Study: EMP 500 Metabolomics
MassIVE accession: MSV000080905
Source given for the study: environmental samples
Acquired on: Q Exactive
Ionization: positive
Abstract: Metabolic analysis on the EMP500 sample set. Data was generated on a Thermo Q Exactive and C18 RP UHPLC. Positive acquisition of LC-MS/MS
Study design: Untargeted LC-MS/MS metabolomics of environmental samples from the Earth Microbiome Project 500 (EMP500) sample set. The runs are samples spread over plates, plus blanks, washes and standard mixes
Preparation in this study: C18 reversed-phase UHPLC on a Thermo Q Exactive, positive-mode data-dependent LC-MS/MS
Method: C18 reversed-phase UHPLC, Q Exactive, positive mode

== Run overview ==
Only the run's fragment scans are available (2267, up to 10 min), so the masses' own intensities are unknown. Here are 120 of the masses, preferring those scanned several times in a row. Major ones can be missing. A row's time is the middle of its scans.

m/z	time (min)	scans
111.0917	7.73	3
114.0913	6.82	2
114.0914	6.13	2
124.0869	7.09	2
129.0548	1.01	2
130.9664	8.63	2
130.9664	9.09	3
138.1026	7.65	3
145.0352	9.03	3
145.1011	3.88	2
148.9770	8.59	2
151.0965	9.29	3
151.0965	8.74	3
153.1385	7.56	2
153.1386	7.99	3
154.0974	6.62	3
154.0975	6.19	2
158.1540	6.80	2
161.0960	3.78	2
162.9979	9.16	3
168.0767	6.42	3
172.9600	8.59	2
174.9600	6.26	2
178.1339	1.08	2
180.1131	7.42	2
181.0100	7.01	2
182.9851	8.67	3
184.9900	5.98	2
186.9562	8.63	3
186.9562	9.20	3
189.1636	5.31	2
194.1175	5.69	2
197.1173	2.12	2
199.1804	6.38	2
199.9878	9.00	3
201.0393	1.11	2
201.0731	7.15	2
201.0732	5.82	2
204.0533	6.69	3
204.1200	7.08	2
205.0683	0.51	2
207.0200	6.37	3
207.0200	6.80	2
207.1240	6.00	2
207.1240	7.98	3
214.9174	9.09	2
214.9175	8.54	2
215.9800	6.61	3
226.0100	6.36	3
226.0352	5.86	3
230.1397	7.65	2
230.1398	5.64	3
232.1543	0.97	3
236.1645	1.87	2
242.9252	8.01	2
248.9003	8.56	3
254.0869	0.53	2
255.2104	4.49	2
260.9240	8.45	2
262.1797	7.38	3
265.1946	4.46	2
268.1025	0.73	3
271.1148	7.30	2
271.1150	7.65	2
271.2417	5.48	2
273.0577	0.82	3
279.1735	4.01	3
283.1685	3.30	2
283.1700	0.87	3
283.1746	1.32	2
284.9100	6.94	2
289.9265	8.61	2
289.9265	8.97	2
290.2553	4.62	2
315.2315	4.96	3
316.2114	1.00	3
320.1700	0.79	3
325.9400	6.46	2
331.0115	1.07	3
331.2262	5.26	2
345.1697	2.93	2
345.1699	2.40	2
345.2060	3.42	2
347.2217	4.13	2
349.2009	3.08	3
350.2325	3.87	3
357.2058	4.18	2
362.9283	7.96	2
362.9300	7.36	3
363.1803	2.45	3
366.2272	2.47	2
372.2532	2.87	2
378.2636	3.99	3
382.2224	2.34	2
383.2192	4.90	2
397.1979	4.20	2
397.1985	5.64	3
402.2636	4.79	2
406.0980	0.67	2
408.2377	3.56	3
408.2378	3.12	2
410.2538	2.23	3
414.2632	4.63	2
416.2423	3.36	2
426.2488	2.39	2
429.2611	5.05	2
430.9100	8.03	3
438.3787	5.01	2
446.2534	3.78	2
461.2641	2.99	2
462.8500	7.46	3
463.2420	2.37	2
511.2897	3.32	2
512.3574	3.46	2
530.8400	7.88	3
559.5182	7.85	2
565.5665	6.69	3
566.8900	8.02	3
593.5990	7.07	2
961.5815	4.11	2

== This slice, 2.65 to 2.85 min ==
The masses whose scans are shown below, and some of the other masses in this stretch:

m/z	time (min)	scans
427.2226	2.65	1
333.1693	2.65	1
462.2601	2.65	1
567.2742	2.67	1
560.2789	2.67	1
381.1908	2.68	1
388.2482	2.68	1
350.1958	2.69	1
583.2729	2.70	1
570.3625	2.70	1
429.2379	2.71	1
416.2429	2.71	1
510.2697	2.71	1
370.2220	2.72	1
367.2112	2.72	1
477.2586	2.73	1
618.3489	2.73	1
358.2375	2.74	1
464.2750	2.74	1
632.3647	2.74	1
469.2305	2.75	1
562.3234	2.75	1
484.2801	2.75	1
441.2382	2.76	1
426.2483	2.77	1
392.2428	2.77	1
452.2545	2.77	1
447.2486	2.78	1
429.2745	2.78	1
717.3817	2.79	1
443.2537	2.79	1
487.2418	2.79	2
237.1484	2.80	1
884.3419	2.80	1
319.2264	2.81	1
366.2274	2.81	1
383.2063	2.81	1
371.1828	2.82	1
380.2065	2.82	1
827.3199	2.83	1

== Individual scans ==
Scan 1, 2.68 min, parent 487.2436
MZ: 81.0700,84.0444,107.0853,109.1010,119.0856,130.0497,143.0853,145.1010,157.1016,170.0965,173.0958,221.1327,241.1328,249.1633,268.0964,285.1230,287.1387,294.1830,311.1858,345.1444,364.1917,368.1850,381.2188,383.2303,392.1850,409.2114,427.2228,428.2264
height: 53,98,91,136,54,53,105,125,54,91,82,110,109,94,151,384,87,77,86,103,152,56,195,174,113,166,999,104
Likely formula C26H34N2O7 ([M+H]+, ion C26H35N2O7+).
Peak formulas, by exact mass: 81.0700 C6H9+; 84.0444 C4H6NO+; 107.0853 C8H11+; 109.1010 C8H13+; 119.0856 C9H11+; 130.0497 C5H8NO3+; 143.0853 C11H11+; 145.1010 C11H13+; 157.1016 C12H13+; 170.0965 C12H12N+; 173.0958 C12H13O+; 221.1327 C17H17+; 241.1328 C15H17N2O+; 249.1633 C19H21+; 268.0964 C16H14NO3+; 285.1230 C16H17N2O3+; 287.1387 C16H19N2O3+; 311.1858 C17H27O5+ loss of C9H8N2O2; 345.1444 C18H21N2O5+ loss of C8H14O2; 364.1917 C23H26NO3+ loss of C3H9NO4; 368.1850 C22H26NO4+ loss of C4H9NO3; 381.2188 C23H29N2O3+ loss of C3H6O4; 392.1850 C24H26NO4+; 409.2114 C24H29N2O4+ loss of C2H6O3; 427.2228 C24H31N2O5+ loss of C2H4O2

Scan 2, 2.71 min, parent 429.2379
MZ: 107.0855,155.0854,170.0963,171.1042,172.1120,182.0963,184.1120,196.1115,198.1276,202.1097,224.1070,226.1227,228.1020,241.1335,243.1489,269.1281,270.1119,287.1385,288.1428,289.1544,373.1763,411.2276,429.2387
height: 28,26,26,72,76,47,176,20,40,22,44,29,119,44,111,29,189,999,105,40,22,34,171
Ion formula C24H33N2O5+; adduct and structure open.
Peak formulas, by exact mass: 172.1120 C12H14N+; 182.0963 C13H12N+; 184.1120 C13H14N+; 224.1070 C15H14NO+; 228.1020 C14H14NO2+; 241.1335 C15H17N2O+ loss of C9H16O4; 243.1489 C15H19N2O+ loss of C9H14O4; 270.1119 C16H16NO3+ loss of C8H17NO2; 287.1385 C16H19N2O3+ loss of C8H14O2; 289.1544 C16H21N2O3+ loss of C8H12O2; 429.2387 C24H33N2O5+ (precursor)

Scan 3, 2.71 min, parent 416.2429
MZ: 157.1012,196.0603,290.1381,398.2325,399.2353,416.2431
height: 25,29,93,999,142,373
Tentative composition C24H34NO5+.
Peak formulas, by exact mass: 290.1381 C16H20NO4+ loss of C8H14O; 398.2325 C24H32NO4+ loss of H2O; 416.2431 C24H34NO5+ (precursor)

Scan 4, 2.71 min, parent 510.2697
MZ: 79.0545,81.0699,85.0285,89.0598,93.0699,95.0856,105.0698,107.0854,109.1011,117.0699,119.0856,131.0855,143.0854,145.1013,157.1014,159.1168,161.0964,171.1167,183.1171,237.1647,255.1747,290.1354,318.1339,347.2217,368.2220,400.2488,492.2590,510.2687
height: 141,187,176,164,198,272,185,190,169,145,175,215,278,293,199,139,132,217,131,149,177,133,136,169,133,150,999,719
Candidate ion formulas, none certain: C26H40NO9+, score 0.89. Assuming C26H40NO9+: assigned ions: 492.2590 C26H38NO8+, 400.2488 C24H34NO4+, 368.2220 C23H30NO3+, 347.2217 C21H31O4+, 318.1339 C17H20NO5+, 255.1747 C18H23O+, 237.1647 C18H21+, 183.1171 C14H15+, 171.1167 C13H15+, 161.0964 C11H13O+, 159.1168 C12H15+, 157.1014 C12H13+, 145.1013 C11H13+, 143.0854 C11H11+, 131.0855 C10H11+, 119.0856 C9H11+, 117.0699 C9H9+, 109.1011 C8H13+, 107.0854 C8H11+, 105.0698 C8H9+, 95.0856 C7H11+, 93.0699 C7H9+, 89.0598 C4H9O2+, 85.0285 C4H5O2+, 81.0699 C6H9+, 79.0545 C6H7+. Mass differences fit H2O to 492.2590.

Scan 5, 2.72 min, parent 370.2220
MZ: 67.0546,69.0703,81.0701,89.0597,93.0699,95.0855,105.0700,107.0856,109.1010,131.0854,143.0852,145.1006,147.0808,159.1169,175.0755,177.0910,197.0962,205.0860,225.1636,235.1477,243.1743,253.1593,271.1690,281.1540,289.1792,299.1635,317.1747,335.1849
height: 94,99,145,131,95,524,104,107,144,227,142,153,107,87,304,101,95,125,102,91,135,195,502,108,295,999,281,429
Likely formula C19H28O6 ([M+NH4]+, ion C19H32NO6+).
Peak formulas, by exact mass: 67.0546 C5H7+; 69.0703 C5H9+; 81.0701 C6H9+; 89.0597 C4H9O2+; 93.0699 C7H9+; 95.0855 C7H11+; 105.0700 C8H9+; 107.0856 C8H11+; 109.1010 C8H13+; 131.0854 C10H11+; 143.0852 C11H11+; 145.1006 C11H13+; 147.0808 C10H11O+; 159.1169 C12H15+; 175.0755 C11H11O2+; 177.0910 C11H13O2+ loss of C8H19NO4; 197.0962 C14H13O+; 225.1636 C17H21+; 235.1477 C18H19+; 243.1743 C17H23O+; 253.1593 C18H21O+; 271.1690 C18H23O2+; 281.1540 C19H21O2+; 289.1792 C18H25O3+; 299.1635 C19H23O3+; 317.1747 C19H25O4+ loss of 2 H2O + NH3; 335.1849 C19H27O5+ loss of H2O + NH3

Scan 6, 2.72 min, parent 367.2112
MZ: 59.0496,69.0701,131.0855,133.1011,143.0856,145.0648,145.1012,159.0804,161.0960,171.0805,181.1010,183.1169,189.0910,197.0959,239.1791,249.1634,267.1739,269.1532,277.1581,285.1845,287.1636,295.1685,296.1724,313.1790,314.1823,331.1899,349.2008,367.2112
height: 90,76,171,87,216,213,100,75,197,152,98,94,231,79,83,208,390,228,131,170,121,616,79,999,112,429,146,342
Ion formula C20H31O6+; adduct and structure open.
Peak formulas, by exact mass: 59.0496 C3H7O+; 69.0701 C5H9+; 131.0855 C10H11+; 133.1011 C10H13+; 143.0856 C11H11+; 145.0648 C10H9O+; 145.1012 C11H13+; 159.0804 C11H11O+; 161.0960 C11H13O+; 171.0805 C12H11O+; 181.1010 C14H13+; 183.1169 C14H15+; 189.0910 C12H13O2+ loss of C8H18O4; 197.0959 C14H13O+; 239.1791 C18H23+; 249.1634 C19H21+; 267.1739 C19H23O+; 269.1532 C18H21O2+; 277.1581 C20H21O+; 285.1845 C19H25O2+; 287.1636 C18H23O3+; 295.1685 C20H23O2+; 313.1790 C20H25O3+ loss of 3 H2O; 331.1899 C20H27O4+ loss of 2 H2O; 349.2008 C20H29O5+ loss of H2O; 367.2112 C20H31O6+ (precursor)

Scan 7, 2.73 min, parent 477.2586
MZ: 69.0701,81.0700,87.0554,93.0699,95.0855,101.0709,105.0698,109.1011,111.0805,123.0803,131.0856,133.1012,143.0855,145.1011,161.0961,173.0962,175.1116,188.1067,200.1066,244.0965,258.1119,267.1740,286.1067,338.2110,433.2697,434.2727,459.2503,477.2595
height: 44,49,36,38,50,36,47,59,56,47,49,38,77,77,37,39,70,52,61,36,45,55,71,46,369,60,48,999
Tentative composition C25H37N2O7+.
Peak formulas, by exact mass: 69.0701 C5H9+; 81.0700 C6H9+; 87.0554 C3H7N2O+; 93.0699 C7H9+; 95.0855 C7H11+; 101.0709 C4H9N2O+; 105.0698 C8H9+; 109.1011 C8H13+; 111.0805 C7H11O+; 123.0803 C8H11O+; 131.0856 C10H11+; 133.1012 C10H13+; 143.0855 C11H11+; 145.1011 C11H13+; 161.0961 C11H13O+; 173.0962 C12H13O+; 175.1116 C12H15O+; 188.1067 C12H14NO+; 200.1066 C13H14NO+; 244.0965 C14H14NO3+; 258.1119 C15H16NO3+; 267.1740 C19H23O+; 286.1067 C16H16NO4+ loss of C9H21NO3; 338.2110 C22H28NO2+ loss of C3H9NO5; 433.2697 C24H37N2O5+ loss of CO2; 459.2503 C25H35N2O6+ loss of H2O; 477.2595 C25H37N2O7+ (precursor)

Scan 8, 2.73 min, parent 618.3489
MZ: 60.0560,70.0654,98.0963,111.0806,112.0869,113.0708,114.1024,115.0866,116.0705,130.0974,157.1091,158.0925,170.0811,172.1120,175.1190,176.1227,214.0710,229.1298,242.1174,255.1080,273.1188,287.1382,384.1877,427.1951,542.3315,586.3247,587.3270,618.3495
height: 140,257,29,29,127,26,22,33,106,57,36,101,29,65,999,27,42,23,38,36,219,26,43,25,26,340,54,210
Mass differences fit CH4O to 586.3247. Small ions: 172.1120 C12H14N+, 130.0974 C5H12N3O+, 116.0705 C5H10NO2+, 70.0654 C4H8N+.

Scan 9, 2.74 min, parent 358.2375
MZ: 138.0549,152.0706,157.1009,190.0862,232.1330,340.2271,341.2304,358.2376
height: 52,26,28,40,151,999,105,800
Likely formula C22H31NO3 ([M+H]+, ion C22H32NO3+). Likely class: Prenol lipids.
Peak formulas, by exact mass: 138.0549 C7H8NO2+; 190.0862 C11H12NO2+ loss of C11H20O; 232.1330 C14H18NO2+ loss of C8H14O; 340.2271 C22H30NO2+ loss of H2O; 358.2376 C22H32NO3+ (precursor)
Candidates for C22H31NO3 [M+H]+, with the chance of each: Songorine, C=C1C2CC3(C1O)C1CC4C5(C)CCC(O)C4(C1N(CC)C5)C3CC2=O 0.19; something else 0.81

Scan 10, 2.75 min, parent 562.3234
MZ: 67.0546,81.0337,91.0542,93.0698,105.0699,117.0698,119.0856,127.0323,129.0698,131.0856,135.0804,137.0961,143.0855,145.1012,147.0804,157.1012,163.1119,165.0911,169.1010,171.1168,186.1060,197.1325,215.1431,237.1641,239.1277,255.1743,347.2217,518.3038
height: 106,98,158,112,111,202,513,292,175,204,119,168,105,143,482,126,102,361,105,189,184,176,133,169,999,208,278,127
Small ions: 171.1168 C13H15+, 169.1010 C13H13+, 157.1012 C12H13+, 145.1012 C11H13+, 143.0855 C11H11+, 131.0856 C10H11+, 129.0698 C10H9+, 119.0856 C9H11+, 117.0698 C9H9+, 105.0699 C8H9+, 93.0698 C7H9+, 91.0542 C7H7+, 67.0546 C5H7+.

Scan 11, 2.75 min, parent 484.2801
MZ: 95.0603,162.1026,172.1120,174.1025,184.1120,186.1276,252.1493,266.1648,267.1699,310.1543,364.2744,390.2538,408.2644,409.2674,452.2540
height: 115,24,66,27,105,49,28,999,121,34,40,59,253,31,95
Ion formula C27H38N3O5+; adduct and structure open. This ion alone may not settle the call.
Peak formulas, by exact mass: 95.0603 C5H7N2+; 172.1120 C12H14N+; 184.1120 C13H14N+; 186.1276 C13H16N+; 266.1648 C17H20N3+; 364.2744 C24H34N3+ loss of C3H4O5; 390.2538 C25H32N3O+ loss of C2H6O4; 408.2644 C25H34N3O2+ loss of C2H4O3; 452.2540 C26H34N3O4+ loss of CH4O

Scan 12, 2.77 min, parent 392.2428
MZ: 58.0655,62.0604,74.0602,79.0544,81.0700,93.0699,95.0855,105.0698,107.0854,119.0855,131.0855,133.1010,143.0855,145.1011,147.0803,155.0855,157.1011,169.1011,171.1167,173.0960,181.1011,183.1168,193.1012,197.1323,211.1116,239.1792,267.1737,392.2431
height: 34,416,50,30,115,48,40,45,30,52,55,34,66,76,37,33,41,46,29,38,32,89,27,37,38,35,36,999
Likely formula C22H33NO5 ([M+H]+, ion C22H34NO5+).
Peak formulas, by exact mass: 58.0655 C3H8N+; 62.0604 C2H8NO+; 74.0602 C3H8NO+; 79.0544 C6H7+; 81.0700 C6H9+; 93.0699 C7H9+; 95.0855 C7H11+; 105.0698 C8H9+; 107.0854 C8H11+; 119.0855 C9H11+; 131.0855 C10H11+; 133.1010 C10H13+; 143.0855 C11H11+; 145.1011 C11H13+; 147.0803 C10H11O+; 155.0855 C12H11+; 157.1011 C12H13+; 169.1011 C13H13+; 171.1167 C13H15+; 173.0960 C12H13O+; 181.1011 C14H13+; 183.1168 C14H15+; 193.1012 C15H13+; 197.1323 C15H17+ loss of C7H17NO5; 211.1116 C15H15O+; 239.1792 C18H23+ loss of C4H11NO5; 267.1737 C19H23O+; 392.2431 C22H34NO5+ (precursor)

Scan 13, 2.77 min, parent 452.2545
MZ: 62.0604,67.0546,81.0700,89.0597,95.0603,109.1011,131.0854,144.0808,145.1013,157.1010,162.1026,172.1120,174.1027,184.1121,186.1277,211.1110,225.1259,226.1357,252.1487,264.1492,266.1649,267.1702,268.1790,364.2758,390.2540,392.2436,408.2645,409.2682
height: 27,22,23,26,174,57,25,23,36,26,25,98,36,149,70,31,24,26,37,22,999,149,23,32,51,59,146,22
Candidate ion formulas, none certain: C26H34N3O4+, score 0.49. Mass differences fit CO2 to 408.2645. Small ions: 172.1120 C12H14N+, 109.1011 C8H13+, 95.0603 C5H7N2+.

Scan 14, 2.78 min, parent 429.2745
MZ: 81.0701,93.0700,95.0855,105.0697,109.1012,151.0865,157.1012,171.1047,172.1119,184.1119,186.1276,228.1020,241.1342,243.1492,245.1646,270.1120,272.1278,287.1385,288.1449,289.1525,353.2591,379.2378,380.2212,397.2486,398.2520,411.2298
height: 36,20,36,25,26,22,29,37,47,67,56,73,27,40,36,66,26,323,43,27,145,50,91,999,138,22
Likely formula C25H36N2O4 ([M+H]+, ion C25H37N2O4+).
Peak formulas, by exact mass: 172.1119 C12H14N+; 184.1119 C13H14N+; 186.1276 C13H16N+; 228.1020 C14H14NO2+; 270.1120 C16H16NO3+ loss of C9H21NO; 287.1385 C16H19N2O3+ loss of C9H18O; 353.2591 C23H33N2O+ loss of C2H4O3; 379.2378 C24H31N2O2+; 380.2212 C24H30NO3+; 397.2486 C24H33N2O3+ loss of CH4O

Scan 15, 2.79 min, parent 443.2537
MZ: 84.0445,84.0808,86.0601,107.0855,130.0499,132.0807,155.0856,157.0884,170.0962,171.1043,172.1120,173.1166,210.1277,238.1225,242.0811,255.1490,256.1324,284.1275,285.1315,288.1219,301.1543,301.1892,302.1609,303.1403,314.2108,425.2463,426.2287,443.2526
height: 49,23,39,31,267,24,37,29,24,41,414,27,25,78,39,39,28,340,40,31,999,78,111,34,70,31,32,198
Ion formula C25H35N2O5+; adduct and structure open.
Peak formulas, by exact mass: 84.0445 C4H6NO+; 130.0499 C5H8NO3+; 172.1120 C12H14N+; 238.1225 C16H16NO+; 284.1275 C17H18NO3+ loss of C8H17NO2; 301.1543 C17H21N2O3+ loss of C8H14O2; 302.1609 C17H22N2O3+•; 314.2108 C20H28NO2+ loss of C5H7NO3; 443.2526 C25H35N2O5+ (precursor)

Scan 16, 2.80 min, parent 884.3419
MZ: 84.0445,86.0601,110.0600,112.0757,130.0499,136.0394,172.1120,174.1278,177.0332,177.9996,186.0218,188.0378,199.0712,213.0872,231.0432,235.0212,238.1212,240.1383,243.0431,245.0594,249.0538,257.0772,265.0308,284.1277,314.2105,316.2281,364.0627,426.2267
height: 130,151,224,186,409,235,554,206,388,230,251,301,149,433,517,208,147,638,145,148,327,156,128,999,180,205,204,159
Small ions: 174.1278 C12H16N+, 172.1120 C12H14N+, 130.0499 C5H8NO3+, 86.0601 C4H8NO+, 84.0445 C4H6NO+.

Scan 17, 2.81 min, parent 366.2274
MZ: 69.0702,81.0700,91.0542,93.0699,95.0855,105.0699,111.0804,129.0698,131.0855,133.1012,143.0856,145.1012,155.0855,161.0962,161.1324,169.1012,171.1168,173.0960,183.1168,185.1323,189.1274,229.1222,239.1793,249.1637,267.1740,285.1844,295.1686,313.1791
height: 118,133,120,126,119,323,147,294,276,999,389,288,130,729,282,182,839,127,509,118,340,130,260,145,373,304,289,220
Likely formula C20H28O5 ([M+NH4]+, ion C20H32NO5+).
Peak formulas, by exact mass: 69.0702 C5H9+; 81.0700 C6H9+; 91.0542 C7H7+; 93.0699 C7H9+; 95.0855 C7H11+; 105.0699 C8H9+; 111.0804 C7H11O+; 129.0698 C10H9+; 131.0855 C10H11+; 133.1012 C10H13+; 143.0856 C11H11+; 145.1012 C11H13+; 155.0855 C12H11+; 161.0962 C11H13O+; 161.1324 C12H17+; 169.1012 C13H13+; 171.1168 C13H15+ loss of C7H17NO5; 173.0960 C12H13O+ loss of C8H19NO4; 183.1168 C14H15+; 185.1323 C14H17+ loss of C6H15NO5; 189.1274 C13H17O+ loss of C7H15NO4; 239.1793 C18H23+; 249.1637 C19H21+; 267.1740 C19H23O+; 285.1844 C19H25O2+; 295.1686 C20H23O2+; 313.1791 C20H25O3+ loss of 2 H2O + NH3

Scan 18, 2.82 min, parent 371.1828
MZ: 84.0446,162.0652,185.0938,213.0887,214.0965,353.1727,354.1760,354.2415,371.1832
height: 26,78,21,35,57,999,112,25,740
Comes out with scan 17, and the two masses fit one molecule, C20H28O5, as [M+NH4]+ there and [M+Na]+ here. That would make the ion C20H28NaO5+.
Peak formulas, by exact mass: 353.1727 C20H26NaO4+ loss of H2O; 371.1832 C20H28NaO5+ (precursor)
Candidates for C20H28O5 [M+Na]+, with the chance of each: CC(C)=CCCC(=CCCC(C)=CCC1(O)OC(=O)C=C1C)C(=O)O 0.12; something else 0.88

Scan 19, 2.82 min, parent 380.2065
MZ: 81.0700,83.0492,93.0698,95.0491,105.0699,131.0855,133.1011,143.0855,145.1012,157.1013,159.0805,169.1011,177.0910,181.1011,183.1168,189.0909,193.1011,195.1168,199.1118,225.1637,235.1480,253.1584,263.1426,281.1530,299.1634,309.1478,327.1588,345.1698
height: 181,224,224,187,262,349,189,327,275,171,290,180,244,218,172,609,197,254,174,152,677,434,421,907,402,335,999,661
Likely formula C20H26O6 ([M+NH4]+, ion C20H30NO6+).
Peak formulas, by exact mass: 81.0700 C6H9+; 83.0492 C5H7O+; 93.0698 C7H9+; 95.0491 C6H7O+; 105.0699 C8H9+; 131.0855 C10H11+; 133.1011 C10H13+; 143.0855 C11H11+; 145.1012 C11H13+; 157.1013 C12H13+; 159.0805 C11H11O+; 169.1011 C13H13+; 177.0910 C11H13O2+; 181.1011 C14H13+; 183.1168 C14H15+ loss of C6H15NO6; 189.0909 C12H13O2+ loss of C8H17NO4; 193.1011 C15H13+; 195.1168 C15H15+; 199.1118 C14H15O+ loss of C6H15NO5; 225.1637 C17H21+ loss of C3H9NO6; 235.1480 C18H19+; 253.1584 C18H21O+; 263.1426 C19H19O+; 281.1530 C19H21O2+; 299.1634 C19H23O3+; 309.1478 C20H21O3+; 327.1588 C20H23O4+ loss of 2 H2O + NH3; 345.1698 C20H25O5+ loss of H2O + NH3

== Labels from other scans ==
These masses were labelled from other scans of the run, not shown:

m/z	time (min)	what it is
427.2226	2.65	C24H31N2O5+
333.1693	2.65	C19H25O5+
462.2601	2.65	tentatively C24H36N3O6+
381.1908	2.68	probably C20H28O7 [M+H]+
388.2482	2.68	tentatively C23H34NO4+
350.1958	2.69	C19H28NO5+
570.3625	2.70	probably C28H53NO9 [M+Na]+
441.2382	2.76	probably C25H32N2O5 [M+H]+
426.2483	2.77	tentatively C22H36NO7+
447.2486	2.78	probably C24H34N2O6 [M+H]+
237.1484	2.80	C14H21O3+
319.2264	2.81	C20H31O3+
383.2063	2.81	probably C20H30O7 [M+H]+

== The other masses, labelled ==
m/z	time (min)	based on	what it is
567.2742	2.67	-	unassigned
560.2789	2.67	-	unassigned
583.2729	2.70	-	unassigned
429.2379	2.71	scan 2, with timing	probably [M+H-H2O]+ of the molecule that gives 447.2486 (C24H34N2O6)
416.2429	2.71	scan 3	tentatively C24H34NO5+
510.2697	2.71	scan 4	unassigned
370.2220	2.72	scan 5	probably C19H28O6 [M+NH4]+
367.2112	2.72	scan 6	C20H31O6+
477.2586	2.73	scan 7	tentatively C25H37N2O7+
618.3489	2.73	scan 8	unassigned
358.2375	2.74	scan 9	probably C22H31NO3 [M+H]+
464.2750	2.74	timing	probably [M+NH4]+ of the molecule that gives 447.2486 (C24H34N2O6)
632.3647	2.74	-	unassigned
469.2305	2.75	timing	probably [M+Na]+ of the molecule that gives 447.2486 (C24H34N2O6)
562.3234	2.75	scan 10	unassigned
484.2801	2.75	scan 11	probably C27H38N3O5+
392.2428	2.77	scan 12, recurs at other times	probably C22H33NO5 [M+H]+ (perhaps background, or a peak's tail)
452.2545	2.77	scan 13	unassigned
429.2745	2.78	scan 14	probably C25H36N2O4 [M+H]+
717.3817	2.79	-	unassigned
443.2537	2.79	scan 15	C25H35N2O5+
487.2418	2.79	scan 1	probably C26H34N2O7 [M+H]+
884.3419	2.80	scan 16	unassigned
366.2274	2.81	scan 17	probably C20H28O5 [M+NH4]+
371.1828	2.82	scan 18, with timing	probably [M+Na]+ of the molecule that gives 366.2274 (C20H28O5)
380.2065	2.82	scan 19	probably C20H26O6 [M+NH4]+
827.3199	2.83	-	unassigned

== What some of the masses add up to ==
- At 2.78 min, 4 masses probably come from one molecule, C24H34N2O6: 447.2486 [M+H]+, 469.2305 [M+Na]+, 464.2750 [M+NH4]+ and 429.2379 [M+H-H2O]+.
- At 2.81 min, 2 masses probably come from one molecule, C20H28O5: 366.2274 [M+NH4]+ and 371.1828 [M+Na]+.